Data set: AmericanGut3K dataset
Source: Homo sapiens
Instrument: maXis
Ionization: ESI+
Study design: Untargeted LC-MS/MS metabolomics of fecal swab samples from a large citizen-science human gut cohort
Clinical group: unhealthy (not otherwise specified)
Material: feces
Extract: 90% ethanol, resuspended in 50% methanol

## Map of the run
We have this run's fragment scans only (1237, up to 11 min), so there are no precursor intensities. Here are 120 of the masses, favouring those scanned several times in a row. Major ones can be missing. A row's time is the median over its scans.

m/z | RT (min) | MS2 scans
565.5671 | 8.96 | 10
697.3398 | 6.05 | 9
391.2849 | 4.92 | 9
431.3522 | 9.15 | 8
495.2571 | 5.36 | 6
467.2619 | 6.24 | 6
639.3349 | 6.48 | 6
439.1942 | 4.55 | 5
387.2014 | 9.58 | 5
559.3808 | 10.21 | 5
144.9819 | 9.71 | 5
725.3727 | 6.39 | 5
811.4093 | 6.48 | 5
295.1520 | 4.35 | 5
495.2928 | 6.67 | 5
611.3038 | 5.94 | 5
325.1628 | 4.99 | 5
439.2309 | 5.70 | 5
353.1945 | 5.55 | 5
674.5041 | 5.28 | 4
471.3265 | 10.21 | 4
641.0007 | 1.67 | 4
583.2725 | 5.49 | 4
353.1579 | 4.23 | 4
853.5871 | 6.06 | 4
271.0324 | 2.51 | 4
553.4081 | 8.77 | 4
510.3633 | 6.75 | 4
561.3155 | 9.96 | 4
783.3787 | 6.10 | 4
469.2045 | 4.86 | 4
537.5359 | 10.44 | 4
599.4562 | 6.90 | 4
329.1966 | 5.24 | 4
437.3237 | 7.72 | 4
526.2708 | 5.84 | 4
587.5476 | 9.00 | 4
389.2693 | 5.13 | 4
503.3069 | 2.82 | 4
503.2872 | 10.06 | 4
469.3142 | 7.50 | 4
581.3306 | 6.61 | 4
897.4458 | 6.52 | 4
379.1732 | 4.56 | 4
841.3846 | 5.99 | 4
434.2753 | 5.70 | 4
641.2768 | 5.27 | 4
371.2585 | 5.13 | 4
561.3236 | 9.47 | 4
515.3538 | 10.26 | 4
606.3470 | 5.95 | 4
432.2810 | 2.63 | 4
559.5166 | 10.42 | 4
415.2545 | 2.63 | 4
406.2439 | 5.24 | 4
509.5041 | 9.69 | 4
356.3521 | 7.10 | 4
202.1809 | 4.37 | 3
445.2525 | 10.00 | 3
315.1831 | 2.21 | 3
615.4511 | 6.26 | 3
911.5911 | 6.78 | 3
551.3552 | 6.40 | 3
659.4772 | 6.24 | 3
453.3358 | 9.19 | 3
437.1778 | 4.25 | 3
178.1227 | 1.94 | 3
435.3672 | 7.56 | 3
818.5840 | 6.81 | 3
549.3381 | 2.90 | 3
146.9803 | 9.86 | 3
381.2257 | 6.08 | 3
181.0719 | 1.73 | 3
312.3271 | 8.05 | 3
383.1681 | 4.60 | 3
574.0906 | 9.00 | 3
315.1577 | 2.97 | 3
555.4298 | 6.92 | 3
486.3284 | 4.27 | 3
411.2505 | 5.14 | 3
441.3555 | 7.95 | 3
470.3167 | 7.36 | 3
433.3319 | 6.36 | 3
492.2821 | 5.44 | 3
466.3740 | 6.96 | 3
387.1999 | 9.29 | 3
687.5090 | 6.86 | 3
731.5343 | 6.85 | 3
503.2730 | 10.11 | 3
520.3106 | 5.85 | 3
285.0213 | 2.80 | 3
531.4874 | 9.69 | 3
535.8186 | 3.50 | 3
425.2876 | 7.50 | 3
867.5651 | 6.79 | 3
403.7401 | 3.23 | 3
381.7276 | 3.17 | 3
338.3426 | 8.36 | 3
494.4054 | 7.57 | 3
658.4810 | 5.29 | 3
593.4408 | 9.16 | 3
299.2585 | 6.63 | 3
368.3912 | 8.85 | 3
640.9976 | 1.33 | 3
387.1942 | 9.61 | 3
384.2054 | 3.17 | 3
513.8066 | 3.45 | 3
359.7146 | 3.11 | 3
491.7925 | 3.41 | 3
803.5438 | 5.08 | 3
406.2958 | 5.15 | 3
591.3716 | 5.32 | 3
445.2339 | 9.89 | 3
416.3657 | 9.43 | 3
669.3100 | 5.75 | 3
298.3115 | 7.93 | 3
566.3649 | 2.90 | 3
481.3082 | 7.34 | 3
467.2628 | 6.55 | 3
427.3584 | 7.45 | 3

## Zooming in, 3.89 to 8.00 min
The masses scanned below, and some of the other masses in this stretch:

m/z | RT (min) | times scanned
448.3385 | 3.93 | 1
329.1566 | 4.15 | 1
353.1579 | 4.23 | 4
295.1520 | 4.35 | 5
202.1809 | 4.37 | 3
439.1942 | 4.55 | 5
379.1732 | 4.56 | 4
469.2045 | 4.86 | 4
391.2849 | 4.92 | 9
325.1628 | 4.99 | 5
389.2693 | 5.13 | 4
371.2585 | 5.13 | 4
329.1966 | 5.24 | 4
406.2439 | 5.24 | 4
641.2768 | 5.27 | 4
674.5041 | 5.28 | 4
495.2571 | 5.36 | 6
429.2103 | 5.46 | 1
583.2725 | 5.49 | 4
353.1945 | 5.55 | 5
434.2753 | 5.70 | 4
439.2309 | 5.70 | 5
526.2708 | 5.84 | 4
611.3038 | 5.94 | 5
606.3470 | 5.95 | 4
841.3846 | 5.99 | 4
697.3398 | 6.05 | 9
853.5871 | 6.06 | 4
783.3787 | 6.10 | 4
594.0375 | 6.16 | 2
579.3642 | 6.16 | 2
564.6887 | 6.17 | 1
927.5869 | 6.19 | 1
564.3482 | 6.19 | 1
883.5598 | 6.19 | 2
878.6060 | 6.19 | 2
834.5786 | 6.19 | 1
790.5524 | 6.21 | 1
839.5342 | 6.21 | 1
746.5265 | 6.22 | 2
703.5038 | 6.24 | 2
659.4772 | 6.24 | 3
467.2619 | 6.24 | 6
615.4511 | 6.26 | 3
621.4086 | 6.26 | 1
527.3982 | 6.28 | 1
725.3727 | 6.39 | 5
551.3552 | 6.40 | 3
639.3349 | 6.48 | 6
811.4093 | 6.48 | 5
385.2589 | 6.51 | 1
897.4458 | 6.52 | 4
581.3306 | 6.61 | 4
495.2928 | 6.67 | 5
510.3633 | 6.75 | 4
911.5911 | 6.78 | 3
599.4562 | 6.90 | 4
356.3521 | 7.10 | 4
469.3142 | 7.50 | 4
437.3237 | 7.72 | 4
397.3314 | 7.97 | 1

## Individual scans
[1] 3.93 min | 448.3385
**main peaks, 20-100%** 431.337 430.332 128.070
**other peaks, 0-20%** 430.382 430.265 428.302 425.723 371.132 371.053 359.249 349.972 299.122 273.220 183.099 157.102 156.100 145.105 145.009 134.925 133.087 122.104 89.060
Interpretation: Low-mass fragments fit 133.087 C6H13O3+, 89.060 C4H9O2+.

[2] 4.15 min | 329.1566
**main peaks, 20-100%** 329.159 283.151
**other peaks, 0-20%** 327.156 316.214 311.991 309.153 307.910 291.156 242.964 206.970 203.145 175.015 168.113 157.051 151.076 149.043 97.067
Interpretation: Neutral losses: CH2O2 to 283.151. Low-mass fragments fit 151.076 C9H11O2+.

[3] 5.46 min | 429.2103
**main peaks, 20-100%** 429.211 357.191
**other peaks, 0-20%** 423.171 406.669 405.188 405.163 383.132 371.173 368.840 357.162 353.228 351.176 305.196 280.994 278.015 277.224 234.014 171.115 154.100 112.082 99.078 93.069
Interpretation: Low-mass fragments fit 93.069 C7H9+.

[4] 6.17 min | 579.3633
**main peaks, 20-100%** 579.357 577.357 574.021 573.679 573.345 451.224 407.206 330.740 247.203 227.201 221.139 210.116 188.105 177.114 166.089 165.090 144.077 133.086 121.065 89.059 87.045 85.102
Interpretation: Low-mass fragments fit 133.086 C6H13O3+, 121.065 C8H9O+, 89.059 C4H9O2+, 87.045 C4H7O2+.

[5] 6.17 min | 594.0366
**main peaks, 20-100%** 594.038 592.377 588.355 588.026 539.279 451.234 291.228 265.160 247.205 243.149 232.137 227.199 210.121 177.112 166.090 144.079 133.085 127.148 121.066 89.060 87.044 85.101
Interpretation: Low-mass fragments fit 127.148 C9H19+, 89.060 C4H9O2+, 87.044 C4H7O2+, 85.101 C6H13+.

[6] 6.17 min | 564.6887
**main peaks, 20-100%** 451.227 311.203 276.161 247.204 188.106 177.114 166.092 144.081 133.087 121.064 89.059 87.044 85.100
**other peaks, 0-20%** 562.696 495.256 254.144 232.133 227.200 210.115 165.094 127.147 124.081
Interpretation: Low-mass fragments fit 144.081 C10H10N+, 133.087 C6H13O3+, 127.147 C9H19+, 89.059 C4H9O2+, 87.044 C4H7O2+, 85.100 C6H13+.

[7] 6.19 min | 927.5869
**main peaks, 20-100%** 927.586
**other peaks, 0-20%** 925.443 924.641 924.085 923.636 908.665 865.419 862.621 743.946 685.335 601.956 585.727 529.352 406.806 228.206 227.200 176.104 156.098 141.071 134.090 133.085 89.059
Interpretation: Tentatively CCCCCCCCCCCC(=O)OCCOCCOCCOCCOCCOCCOCCOCCOCCOCCOCCOCCOCCOCCOCCOCCO or a related isomer (C44H88O18, [M+Na]+). A better scan would help confirm this.
Annotated peaks: m/z 927.586 C44H88NaO18+ precursor; m/z 227.200 C14H27O2+; m/z 141.071 C11H9+; m/z 133.085 C6H13O3+; m/z 89.059 C4H9O2+

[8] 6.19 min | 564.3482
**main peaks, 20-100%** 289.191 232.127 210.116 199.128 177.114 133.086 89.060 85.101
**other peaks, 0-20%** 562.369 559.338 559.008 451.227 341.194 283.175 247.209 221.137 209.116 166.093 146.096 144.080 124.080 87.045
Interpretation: Low-mass fragments fit 146.096 C10H12N+, 133.086 C6H13O3+, 89.060 C4H9O2+, 87.045 C4H7O2+, 85.101 C6H13+.

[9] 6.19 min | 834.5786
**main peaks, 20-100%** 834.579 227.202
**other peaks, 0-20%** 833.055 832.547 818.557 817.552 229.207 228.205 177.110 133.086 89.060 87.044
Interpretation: Low-mass fragments fit 133.086 C6H13O3+, 89.060 C4H9O2+.

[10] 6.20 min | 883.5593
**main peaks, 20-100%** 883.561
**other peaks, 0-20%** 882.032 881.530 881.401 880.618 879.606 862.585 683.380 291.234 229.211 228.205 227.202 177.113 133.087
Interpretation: Tentative composition C42H84NaO17+.

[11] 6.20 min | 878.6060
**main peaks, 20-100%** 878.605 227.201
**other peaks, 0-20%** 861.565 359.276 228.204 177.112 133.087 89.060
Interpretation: [M+NH4]+ of C42H84O17; probably CCCCCCCCCCCC(=O)OCCOCCOCCOCCOCCOCCOCCOCCOCCOCCOCCOCCOCCOCCOCCO or a near isomer. Likely class: Fatty Acyls.
Annotated peaks: m/z 878.605 C42H88NO17+ precursor; m/z 227.201 C14H27O2+; m/z 89.060 C4H9O2+

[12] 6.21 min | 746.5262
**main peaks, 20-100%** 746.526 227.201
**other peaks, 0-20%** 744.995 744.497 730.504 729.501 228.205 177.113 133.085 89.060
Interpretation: [M+NH4]+ of C36H72O14; probably CCCCCCCCCCCC(=O)OCCOCCOCCOCCOCCOCCOCCOCCOCCOCCOCCOCCO or a near isomer.
Annotated peaks: m/z 746.526 C36H76NO14+ precursor; m/z 729.501 C36H73O14+ (NH3 lost); m/z 227.201 C14H27O2+; m/z 133.085 C6H13O3+; m/z 89.060 C4H9O2+

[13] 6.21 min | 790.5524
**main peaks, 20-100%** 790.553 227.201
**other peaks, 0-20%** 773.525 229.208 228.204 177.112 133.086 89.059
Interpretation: [M+NH4]+ of C38H76O15; probably CCCCCCCCCCCC(=O)OCCOCCOCCOCCOCCOCCOCCOCCOCCOCCOCCOCCOCCO or a near isomer. Likely class: Fatty Acyls.
Annotated peaks: m/z 790.553 C38H80NO15+ precursor; m/z 773.525 C38H77O15+ (NH3 lost); m/z 227.201 C14H27O2+; m/z 133.086 C6H13O3+; m/z 89.059 C4H9O2+

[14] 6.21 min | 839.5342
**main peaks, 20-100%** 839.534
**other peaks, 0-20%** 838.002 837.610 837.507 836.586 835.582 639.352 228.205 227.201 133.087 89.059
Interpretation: Tentatively CCCCCCCCCCCC(=O)OCCOCCOCCOCCOCCOCCOCCOCCOCCOCCOCCOCCOCCOCCO or a related isomer (C40H80O16, [M+Na]+).

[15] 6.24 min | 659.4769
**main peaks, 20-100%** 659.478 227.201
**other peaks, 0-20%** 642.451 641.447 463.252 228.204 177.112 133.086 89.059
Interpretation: Low-mass fragments fit 133.086 C6H13O3+, 89.059 C4H9O2+.

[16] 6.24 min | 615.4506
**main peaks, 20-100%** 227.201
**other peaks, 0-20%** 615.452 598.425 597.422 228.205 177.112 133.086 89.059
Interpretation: Low-mass fragments fit 133.086 C6H13O3+, 89.059 C4H9O2+.

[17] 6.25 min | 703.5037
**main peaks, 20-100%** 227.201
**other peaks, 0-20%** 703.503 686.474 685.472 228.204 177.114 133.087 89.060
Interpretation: C34H72NO13+; most likely C34H68O13 as [M+NH4]+. No structure assigned. The selected precursor is its M+1 isotope peak.

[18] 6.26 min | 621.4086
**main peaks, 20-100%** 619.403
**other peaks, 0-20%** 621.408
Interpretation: Tentative composition C30H60NaO11+. The selected precursor is its M+2 isotope peak.

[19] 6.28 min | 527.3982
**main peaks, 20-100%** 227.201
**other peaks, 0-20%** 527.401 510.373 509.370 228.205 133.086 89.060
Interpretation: Tentative composition C26H56NO9+. The selected precursor is its M+1 isotope peak.

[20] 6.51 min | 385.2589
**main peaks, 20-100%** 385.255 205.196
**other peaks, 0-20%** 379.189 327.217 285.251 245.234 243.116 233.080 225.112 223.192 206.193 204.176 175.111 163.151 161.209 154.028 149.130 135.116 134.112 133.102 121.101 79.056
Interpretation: Neutral losses: C6H12O6 to 205.196. Low-mass fragments fit 135.116 C10H15+, 133.102 C10H13+, 121.101 C9H13+.

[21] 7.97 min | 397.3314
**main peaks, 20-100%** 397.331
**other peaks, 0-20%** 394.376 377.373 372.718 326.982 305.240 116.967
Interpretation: Tentative composition C22H46NaO4+. This ion alone may not settle the call.

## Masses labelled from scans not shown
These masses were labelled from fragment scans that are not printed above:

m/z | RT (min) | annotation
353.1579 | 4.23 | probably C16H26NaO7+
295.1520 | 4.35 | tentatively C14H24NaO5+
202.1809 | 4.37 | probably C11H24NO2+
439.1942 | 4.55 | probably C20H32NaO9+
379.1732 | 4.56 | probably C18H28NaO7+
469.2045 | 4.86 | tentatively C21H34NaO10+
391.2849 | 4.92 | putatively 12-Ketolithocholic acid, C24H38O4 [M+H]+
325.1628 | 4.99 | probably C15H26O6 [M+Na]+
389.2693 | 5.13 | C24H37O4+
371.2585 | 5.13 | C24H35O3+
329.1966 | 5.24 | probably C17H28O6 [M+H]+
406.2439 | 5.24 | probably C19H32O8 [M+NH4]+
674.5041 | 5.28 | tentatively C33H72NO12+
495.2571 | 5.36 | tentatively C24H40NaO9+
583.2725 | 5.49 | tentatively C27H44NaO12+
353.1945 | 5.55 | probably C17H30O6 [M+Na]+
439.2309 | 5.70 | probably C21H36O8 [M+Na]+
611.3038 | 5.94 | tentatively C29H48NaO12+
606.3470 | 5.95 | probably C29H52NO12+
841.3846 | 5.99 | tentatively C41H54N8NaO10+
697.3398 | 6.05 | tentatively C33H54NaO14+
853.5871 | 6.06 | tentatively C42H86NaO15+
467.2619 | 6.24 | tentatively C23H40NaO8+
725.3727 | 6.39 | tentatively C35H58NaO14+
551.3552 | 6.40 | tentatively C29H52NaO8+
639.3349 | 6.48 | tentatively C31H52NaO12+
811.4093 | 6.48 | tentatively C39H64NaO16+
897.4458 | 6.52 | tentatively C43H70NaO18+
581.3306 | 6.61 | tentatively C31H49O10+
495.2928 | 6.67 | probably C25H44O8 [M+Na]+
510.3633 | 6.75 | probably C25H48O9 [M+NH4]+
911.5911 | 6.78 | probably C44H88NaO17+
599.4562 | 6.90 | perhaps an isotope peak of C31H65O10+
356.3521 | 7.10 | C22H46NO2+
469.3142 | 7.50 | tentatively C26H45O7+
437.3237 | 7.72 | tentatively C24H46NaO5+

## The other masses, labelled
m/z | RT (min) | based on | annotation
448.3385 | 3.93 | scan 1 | unknown
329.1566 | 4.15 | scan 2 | unknown
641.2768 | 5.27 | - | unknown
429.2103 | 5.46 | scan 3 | unknown
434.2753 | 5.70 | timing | probably [M+NH4]+ of the molecule that gives 439.2309 (C21H36O8)
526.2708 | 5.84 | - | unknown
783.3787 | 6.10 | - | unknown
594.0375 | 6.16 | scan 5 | unknown
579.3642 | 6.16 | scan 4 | unknown
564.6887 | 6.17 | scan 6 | unknown
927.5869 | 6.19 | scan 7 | tentatively CCCCCCCCCCCC(=O)OCCOCCOCCOCCOCCOCCOCCOCCOCCOCCOCCOCCOCCOCCOCCOCCO or an isomer, C44H88O18 [M+Na]+, usually a lab contaminant
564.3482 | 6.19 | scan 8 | unknown
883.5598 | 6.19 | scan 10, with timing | probably [M+Na]+ of the molecule that gives 878.6060 (C42H84O17), usually a lab contaminant
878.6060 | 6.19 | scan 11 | likely CCCCCCCCCCCC(=O)OCCOCCOCCOCCOCCOCCOCCOCCOCCOCCOCCOCCOCCOCCOCCO or an isomer, C42H84O17 [M+NH4]+, usually a lab contaminant
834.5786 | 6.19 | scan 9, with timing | probably [M+NH4]+ of the molecule that gives 839.5342 (C40H80O16), usually a lab contaminant
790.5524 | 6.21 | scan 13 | likely CCCCCCCCCCCC(=O)OCCOCCOCCOCCOCCOCCOCCOCCOCCOCCOCCOCCOCCO or an isomer, C38H76O15 [M+NH4]+, usually a lab contaminant
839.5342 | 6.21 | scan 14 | tentatively CCCCCCCCCCCC(=O)OCCOCCOCCOCCOCCOCCOCCOCCOCCOCCOCCOCCOCCOCCO or an isomer, C40H80O16 [M+Na]+, usually a lab contaminant
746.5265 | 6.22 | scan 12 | likely CCCCCCCCCCCC(=O)OCCOCCOCCOCCOCCOCCOCCOCCOCCOCCOCCOCCO or an isomer, C36H72O14 [M+NH4]+, usually a lab contaminant
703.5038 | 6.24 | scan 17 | perhaps an isotope peak of C34H72NO13+, in a PEG-type series, so probably a contaminant
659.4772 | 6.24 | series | probably a PEG-type polymer or detergent, one of a series with steps of C2H4O
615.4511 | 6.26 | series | probably a PEG-type polymer or detergent, one of a series with steps of C2H4O
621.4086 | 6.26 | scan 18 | perhaps an isotope peak of C30H60NaO11+
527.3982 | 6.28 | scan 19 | perhaps an isotope peak of C26H56NO9+, in a PEG-type series, so probably a contaminant
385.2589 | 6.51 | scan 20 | unknown
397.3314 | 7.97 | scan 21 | tentatively C22H46NaO4+

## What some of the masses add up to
- At 5.70 min, 2 masses probably come from one molecule, C21H36O8: 439.2309 [M+Na]+ and 434.2753 [M+NH4]+.
- At 6.19 min, 2 masses probably come from one molecule, likely CCCCCCCCCCCC(=O)OCCOCCOCCOCCOCCOCCOCCOCCOCCOCCOCCOCCOCCOCCOCCO or an isomer (C42H84O17), usually a lab contaminant: 878.6060 [M+NH4]+ and 883.5598 [M+Na]+.
- At 6.21 min, 2 masses probably come from one molecule, tentatively CCCCCCCCCCCC(=O)OCCOCCOCCOCCOCCOCCOCCOCCOCCOCCOCCOCCOCCOCCO or an isomer (C40H80O16), usually a lab contaminant: 839.5342 [M+Na]+ and 834.5786 [M+NH4]+.